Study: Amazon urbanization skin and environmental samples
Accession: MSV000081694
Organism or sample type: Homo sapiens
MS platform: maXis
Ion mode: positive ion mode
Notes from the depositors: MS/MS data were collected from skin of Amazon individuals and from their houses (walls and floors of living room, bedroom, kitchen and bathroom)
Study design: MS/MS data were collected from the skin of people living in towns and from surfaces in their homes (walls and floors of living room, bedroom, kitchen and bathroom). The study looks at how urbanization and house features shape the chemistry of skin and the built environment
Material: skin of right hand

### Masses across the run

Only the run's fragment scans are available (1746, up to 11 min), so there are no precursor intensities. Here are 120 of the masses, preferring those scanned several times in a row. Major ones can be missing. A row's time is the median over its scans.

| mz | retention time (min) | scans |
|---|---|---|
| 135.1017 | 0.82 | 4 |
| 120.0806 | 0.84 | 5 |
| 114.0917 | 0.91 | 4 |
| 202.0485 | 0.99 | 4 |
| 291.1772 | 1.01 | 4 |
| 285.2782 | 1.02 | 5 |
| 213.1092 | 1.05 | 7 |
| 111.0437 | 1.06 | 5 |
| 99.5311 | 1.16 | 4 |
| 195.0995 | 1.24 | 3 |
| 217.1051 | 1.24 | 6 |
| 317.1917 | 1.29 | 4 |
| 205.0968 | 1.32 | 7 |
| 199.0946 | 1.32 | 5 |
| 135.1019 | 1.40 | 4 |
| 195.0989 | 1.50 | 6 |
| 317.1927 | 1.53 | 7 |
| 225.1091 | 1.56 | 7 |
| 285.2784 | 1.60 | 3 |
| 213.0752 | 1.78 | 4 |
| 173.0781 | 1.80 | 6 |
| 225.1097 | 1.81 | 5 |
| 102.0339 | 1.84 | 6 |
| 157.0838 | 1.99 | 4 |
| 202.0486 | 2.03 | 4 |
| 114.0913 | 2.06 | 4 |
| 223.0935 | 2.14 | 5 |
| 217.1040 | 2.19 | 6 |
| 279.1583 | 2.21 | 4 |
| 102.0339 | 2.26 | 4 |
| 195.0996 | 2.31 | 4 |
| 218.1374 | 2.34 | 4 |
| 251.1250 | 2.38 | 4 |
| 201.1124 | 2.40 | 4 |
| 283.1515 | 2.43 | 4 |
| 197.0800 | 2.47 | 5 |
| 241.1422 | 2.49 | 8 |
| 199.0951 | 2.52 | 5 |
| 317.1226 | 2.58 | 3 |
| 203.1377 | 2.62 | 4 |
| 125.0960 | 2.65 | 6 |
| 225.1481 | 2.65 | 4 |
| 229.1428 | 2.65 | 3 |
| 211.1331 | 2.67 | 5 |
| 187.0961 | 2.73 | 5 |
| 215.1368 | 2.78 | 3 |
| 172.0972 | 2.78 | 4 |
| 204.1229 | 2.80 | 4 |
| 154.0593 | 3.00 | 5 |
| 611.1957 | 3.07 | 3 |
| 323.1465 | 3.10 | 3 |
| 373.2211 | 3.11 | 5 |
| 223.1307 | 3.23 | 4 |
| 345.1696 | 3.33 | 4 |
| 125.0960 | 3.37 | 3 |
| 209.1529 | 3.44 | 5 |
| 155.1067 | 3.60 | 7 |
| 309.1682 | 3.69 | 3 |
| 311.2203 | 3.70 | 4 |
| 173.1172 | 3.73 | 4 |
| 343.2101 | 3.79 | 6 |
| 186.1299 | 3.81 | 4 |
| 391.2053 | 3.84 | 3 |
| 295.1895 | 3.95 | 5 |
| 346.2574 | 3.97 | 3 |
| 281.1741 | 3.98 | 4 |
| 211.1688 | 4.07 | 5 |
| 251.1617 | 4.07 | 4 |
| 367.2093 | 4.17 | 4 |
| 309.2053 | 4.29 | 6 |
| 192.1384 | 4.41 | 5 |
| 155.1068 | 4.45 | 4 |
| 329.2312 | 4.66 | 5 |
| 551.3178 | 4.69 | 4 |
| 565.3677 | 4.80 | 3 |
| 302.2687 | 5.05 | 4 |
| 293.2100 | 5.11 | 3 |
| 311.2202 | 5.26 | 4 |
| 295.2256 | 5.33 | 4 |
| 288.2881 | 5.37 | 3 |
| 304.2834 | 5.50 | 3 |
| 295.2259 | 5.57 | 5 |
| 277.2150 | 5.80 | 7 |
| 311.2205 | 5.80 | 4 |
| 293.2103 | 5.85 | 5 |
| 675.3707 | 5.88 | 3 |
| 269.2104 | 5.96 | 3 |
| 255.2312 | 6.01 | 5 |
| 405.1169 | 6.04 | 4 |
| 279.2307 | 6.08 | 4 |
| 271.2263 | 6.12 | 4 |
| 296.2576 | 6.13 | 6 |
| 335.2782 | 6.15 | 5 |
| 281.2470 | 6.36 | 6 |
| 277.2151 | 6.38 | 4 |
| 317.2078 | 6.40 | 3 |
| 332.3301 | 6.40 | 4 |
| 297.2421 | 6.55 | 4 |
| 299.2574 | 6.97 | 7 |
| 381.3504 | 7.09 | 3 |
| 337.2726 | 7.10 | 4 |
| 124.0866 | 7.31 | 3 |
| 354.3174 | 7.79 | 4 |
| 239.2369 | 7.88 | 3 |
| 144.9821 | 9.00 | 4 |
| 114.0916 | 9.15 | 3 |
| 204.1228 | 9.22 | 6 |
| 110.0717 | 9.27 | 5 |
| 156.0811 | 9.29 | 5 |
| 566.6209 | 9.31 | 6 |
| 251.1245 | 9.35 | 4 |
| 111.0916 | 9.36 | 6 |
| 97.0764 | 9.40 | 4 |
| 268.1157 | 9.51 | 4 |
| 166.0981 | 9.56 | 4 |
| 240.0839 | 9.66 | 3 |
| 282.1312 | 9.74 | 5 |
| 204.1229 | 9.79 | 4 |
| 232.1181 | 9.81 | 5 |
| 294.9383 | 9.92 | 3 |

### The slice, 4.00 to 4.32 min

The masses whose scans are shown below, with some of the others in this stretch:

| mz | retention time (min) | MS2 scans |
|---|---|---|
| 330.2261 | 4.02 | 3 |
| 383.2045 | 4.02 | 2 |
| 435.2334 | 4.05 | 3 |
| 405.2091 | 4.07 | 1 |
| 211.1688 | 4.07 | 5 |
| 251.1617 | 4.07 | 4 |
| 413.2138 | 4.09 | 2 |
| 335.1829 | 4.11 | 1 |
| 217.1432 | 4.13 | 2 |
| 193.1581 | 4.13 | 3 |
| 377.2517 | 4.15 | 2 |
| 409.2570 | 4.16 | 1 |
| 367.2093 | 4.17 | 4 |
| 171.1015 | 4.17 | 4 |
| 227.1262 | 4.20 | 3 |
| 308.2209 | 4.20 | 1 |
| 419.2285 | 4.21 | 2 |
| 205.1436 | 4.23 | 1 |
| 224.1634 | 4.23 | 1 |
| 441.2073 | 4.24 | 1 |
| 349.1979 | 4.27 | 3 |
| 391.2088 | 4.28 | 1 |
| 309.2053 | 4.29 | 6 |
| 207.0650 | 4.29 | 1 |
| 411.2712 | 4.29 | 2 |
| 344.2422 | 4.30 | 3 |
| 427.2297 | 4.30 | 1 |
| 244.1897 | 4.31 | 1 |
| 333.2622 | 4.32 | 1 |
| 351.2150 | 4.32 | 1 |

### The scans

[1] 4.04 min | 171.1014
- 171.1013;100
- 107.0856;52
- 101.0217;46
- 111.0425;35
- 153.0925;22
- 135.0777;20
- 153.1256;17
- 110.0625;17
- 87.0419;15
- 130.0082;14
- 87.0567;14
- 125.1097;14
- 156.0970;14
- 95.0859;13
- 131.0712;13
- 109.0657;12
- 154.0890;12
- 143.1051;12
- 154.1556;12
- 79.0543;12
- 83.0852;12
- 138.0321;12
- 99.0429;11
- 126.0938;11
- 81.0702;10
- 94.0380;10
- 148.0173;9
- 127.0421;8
Likely formula C9H14O3 ([M+H]+, ion C9H15O3+).

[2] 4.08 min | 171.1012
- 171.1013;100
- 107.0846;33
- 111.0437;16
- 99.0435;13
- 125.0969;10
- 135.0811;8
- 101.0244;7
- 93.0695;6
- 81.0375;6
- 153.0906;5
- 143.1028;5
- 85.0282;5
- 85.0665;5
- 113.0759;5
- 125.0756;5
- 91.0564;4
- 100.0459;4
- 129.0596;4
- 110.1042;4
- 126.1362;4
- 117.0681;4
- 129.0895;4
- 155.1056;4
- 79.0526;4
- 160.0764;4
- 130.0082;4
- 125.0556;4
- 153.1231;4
Composition C9H15O3+; not identified further.

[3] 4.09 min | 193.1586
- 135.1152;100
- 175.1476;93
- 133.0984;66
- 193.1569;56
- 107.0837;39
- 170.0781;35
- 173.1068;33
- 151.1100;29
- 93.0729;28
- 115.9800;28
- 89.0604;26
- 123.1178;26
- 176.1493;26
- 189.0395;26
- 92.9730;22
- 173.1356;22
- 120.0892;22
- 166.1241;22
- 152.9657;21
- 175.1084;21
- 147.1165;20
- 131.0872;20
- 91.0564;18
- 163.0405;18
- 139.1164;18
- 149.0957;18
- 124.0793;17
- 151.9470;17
Neutral losses: H2O to 175.1476, C2H6O to 147.1165. Low-mass fragments fit 147.1165 C11H15+, 123.1178 C9H15+.

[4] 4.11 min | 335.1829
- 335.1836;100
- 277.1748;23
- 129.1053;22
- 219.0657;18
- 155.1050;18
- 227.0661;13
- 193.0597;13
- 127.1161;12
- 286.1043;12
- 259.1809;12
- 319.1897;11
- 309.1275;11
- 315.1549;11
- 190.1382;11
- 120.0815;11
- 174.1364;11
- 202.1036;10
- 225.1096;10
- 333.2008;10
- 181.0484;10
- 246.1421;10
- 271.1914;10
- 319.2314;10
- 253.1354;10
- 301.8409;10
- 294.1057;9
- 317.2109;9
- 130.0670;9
Tentative composition C14H27N2O7+. This spectrum alone may not be enough to confirm it.

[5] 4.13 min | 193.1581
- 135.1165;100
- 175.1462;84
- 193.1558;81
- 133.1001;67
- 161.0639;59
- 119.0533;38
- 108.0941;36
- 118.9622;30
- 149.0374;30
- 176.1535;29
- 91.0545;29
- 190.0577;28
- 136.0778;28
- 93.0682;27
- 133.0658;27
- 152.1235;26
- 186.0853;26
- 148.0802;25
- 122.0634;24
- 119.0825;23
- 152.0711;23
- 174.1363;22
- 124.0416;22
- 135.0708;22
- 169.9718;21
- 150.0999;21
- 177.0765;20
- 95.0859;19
Low-mass fragments fit 135.1165 C10H15+, 95.0859 C7H11+, 91.0545 C7H7+. Often a marker: 91.0545 (benzyl or tropylium); isomers are possible.

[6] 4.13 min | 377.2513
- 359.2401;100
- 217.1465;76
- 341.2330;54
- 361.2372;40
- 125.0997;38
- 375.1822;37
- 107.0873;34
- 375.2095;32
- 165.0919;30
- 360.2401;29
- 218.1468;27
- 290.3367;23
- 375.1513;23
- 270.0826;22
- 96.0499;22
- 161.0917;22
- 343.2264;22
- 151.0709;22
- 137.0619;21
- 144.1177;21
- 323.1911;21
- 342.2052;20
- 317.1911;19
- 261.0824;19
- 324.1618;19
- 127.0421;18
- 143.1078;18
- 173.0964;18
Neutral losses: H2O to 359.2401. Low-mass fragments fit 165.0919 C10H13O2+, 161.0917 C6H13N2O3+, 143.1078 C8H15O2+.

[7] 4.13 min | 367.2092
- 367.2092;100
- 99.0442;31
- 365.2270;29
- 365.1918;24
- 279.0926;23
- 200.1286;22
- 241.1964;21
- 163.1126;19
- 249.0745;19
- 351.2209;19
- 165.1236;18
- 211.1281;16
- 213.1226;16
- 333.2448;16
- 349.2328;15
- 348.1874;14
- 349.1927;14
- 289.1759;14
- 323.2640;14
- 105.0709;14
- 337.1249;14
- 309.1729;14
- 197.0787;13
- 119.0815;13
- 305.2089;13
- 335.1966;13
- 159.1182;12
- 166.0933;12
Tentative composition C18H32NaO6+. This spectrum alone may not be enough to confirm it.

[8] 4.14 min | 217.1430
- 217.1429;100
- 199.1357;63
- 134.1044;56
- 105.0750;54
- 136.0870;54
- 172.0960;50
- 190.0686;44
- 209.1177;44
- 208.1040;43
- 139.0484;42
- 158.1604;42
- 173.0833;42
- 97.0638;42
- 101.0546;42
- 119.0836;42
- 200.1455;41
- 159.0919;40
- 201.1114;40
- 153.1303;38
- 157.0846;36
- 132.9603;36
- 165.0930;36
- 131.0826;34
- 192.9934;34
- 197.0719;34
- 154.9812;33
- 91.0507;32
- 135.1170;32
Tentative composition C11H21O4+. Much of the strong signal is not assigned to this ion.

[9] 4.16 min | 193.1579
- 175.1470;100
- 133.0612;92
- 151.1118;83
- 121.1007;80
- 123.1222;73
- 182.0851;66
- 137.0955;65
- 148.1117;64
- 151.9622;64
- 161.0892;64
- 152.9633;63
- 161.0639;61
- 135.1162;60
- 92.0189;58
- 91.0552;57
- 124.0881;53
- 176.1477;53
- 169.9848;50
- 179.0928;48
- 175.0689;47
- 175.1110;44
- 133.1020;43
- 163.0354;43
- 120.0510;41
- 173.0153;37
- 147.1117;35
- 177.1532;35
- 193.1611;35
Tentative composition C13H21O+. Much of the strong signal is not assigned to this ion.

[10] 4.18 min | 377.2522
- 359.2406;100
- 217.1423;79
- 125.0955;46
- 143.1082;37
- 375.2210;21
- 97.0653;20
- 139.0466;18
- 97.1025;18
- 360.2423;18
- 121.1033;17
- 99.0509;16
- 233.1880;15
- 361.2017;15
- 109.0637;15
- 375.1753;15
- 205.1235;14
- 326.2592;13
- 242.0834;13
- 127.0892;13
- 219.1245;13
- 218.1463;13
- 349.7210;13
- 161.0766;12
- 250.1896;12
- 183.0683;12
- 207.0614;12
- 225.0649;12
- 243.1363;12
Tentative composition C19H37O7+. A better scan would help confirm this. Much of the strong signal is not assigned to this ion.

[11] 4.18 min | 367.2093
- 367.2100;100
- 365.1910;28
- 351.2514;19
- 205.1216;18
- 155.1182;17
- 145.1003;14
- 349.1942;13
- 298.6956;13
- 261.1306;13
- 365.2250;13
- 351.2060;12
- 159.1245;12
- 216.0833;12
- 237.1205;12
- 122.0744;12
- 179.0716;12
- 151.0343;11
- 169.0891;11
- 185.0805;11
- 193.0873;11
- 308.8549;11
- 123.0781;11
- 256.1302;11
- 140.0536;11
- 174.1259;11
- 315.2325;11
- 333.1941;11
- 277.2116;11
Tentative composition C18H32NaO6+. This spectrum alone may not be enough to confirm it.

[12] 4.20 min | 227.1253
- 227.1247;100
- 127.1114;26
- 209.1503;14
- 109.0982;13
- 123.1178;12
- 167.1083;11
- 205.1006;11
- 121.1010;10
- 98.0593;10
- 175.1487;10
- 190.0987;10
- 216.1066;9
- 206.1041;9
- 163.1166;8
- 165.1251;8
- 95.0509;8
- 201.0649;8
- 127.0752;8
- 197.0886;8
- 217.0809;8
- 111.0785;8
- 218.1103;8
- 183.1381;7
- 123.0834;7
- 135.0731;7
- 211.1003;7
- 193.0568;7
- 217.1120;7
Tentative composition C10H20NaO4+. Another ion of the same compound would help confirm this.

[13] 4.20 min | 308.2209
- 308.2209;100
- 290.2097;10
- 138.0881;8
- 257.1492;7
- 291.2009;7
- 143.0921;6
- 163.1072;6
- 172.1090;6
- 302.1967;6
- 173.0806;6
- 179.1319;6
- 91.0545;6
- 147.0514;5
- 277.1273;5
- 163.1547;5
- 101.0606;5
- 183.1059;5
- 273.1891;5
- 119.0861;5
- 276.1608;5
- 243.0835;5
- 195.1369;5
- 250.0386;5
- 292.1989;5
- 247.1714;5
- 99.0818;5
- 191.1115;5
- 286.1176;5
Tentative composition C18H30NO3+. A better scan would help confirm this.

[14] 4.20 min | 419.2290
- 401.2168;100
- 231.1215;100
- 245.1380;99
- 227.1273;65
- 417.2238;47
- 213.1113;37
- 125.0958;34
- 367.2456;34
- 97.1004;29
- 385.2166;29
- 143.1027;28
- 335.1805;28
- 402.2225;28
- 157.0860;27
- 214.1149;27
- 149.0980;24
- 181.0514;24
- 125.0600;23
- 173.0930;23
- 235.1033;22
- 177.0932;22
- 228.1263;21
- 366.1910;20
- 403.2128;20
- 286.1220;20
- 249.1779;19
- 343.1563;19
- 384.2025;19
Tentative composition C20H35O9+. A better scan would help confirm this.

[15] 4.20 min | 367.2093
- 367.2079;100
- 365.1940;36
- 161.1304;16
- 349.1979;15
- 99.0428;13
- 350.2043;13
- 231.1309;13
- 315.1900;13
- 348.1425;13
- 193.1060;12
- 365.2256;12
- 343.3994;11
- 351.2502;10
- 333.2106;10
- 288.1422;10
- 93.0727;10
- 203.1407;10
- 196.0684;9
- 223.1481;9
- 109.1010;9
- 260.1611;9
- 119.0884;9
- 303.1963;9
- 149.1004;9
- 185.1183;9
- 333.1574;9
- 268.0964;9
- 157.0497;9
Tentative composition C18H32NaO6+.

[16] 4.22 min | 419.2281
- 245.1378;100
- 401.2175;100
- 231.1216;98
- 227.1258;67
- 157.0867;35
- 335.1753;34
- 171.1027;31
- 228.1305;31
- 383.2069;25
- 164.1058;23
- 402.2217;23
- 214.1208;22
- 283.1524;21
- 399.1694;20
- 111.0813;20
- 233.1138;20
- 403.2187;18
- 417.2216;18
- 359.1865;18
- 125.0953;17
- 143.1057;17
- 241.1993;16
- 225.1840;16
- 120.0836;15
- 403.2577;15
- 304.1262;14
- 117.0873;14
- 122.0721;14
Tentative composition C20H35O9+.
Annotated peaks:
m/z 401.2175 C20H33O8+
m/z 383.2069 C20H31O7+
m/z 283.1524 C15H23O5+
m/z 245.1378 C12H21O5+
m/z 231.1216 C11H19O5+
m/z 225.1840 C14H25O2+
m/z 171.1027 C9H15O3+
m/z 157.0867 C8H13O3+
m/z 143.1057 C8H15O2+
m/z 125.0953 C8H13O+
m/z 122.0721 C8H10O+•
m/z 111.0813 C7H11O+

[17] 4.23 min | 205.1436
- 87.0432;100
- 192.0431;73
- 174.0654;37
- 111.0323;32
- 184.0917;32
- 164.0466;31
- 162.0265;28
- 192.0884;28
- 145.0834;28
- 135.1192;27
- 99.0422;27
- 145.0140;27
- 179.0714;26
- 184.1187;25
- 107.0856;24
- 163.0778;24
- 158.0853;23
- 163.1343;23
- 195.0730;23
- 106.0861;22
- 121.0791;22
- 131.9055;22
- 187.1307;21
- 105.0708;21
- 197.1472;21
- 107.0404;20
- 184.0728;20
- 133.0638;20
Tentative composition C10H21O4+. Much of the strong signal is not assigned to this ion.

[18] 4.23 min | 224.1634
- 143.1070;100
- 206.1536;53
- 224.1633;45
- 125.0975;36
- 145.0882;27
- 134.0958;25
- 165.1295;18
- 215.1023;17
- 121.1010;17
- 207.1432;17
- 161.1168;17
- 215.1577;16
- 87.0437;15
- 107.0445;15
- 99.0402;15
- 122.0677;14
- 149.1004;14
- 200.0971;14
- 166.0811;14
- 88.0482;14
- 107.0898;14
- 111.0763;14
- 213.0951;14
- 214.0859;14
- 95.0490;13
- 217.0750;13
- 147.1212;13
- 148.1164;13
Tentative composition C13H22NO2+. This spectrum alone may not be enough to confirm it. Much of the strong signal is not assigned to this ion.

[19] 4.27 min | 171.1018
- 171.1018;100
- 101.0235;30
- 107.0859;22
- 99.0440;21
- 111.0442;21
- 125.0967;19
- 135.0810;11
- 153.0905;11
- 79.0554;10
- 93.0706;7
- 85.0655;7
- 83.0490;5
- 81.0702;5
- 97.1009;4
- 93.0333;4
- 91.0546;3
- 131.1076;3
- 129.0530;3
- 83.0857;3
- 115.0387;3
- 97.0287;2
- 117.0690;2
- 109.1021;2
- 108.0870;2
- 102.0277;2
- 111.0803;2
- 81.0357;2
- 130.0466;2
Composition C9H15O3+; not identified further. Estimated probability 1.00.
Annotated peaks:
m/z 171.1018 C9H15O3+ precursor
m/z 153.0905 C9H13O2+
m/z 135.0810 C9H11O+
m/z 125.0967 C8H13O+
m/z 117.0690 C9H9+
m/z 115.0387 C5H7O3+
m/z 111.0803 C7H11O+
m/z 111.0442 C6H7O2+
m/z 109.1021 C8H13+
m/z 107.0859 C8H11+
m/z 101.0235 C4H5O3+
m/z 99.0440 C5H7O2+
m/z 97.1009 C7H13+
m/z 97.0287 C5H5O2+
m/z 93.0706 C7H9+
m/z 93.0333 C6H5O+
m/z 91.0546 C7H7+
m/z 85.0655 C5H9O+
m/z 83.0857 C6H11+
m/z 83.0490 C5H7O+
m/z 81.0702 C6H9+

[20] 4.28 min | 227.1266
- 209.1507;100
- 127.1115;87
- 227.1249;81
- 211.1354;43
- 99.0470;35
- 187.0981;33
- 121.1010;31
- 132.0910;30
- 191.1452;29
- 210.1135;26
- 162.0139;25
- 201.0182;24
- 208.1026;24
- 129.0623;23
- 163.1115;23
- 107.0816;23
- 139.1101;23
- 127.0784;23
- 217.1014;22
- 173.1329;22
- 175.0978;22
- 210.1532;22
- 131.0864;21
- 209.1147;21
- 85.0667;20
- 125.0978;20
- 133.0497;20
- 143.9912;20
Neutral losses: CH2O2 + H2O to 163.1115. Low-mass fragments fit 173.1329 C13H17+, 121.1010 C9H13+.

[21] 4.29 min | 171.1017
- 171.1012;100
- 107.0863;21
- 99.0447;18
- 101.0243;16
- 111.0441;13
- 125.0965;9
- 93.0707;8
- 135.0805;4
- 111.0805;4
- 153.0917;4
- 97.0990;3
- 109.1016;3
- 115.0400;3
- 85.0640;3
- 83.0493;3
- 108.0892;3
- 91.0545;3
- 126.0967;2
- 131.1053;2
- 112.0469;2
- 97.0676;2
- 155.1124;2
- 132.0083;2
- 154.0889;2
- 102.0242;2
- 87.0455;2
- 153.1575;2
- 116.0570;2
Composition C9H15O3+; not identified further. Estimated probability 1.00.
Annotated peaks:
m/z 171.1012 C9H15O3+ precursor
m/z 153.0917 C9H13O2+
m/z 135.0805 C9H11O+
m/z 125.0965 C8H13O+
m/z 115.0400 C5H7O3+
m/z 111.0805 C7H11O+
m/z 111.0441 C6H7O2+
m/z 109.1016 C8H13+
m/z 107.0863 C8H11+
m/z 101.0243 C4H5O3+
m/z 99.0447 C5H7O2+
m/z 93.0707 C7H9+
m/z 91.0545 C7H7+
m/z 85.0640 C5H9O+
m/z 83.0493 C5H7O+

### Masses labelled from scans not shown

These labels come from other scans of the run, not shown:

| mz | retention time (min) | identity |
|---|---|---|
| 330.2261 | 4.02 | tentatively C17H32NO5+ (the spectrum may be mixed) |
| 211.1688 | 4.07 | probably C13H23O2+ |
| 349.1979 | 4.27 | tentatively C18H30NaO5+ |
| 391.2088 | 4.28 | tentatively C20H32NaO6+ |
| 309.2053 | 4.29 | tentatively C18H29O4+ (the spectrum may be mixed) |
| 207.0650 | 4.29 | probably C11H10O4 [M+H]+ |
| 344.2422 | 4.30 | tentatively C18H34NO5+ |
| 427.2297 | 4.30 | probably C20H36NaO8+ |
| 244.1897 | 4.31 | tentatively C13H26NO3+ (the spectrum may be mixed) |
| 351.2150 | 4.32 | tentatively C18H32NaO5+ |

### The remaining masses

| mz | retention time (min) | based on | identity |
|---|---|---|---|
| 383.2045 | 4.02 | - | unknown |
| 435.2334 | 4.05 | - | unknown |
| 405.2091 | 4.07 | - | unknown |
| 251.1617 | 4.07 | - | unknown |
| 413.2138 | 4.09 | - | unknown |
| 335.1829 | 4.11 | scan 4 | tentatively C14H27N2O7+ |
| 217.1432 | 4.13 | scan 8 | tentatively C11H21O4+ (the spectrum may be mixed) |
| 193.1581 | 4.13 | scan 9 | tentatively C13H21O+ (the spectrum may be mixed) |
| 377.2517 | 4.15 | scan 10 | tentatively C19H37O7+ (the spectrum may be mixed) |
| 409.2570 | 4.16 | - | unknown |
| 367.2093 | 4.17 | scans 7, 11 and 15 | tentatively C18H32NaO6+ |
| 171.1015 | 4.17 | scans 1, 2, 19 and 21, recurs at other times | probably C9H14O3 [M+H]+ (perhaps background, or a peak's tail) |
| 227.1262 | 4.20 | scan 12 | tentatively C10H20NaO4+ |
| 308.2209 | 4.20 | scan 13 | tentatively C18H30NO3+ |
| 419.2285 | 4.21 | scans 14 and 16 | tentatively C20H35O9+ |
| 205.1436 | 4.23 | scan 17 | tentatively C10H21O4+ (the spectrum may be mixed) |
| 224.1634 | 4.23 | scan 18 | tentatively C13H22NO2+ (the spectrum may be mixed) |
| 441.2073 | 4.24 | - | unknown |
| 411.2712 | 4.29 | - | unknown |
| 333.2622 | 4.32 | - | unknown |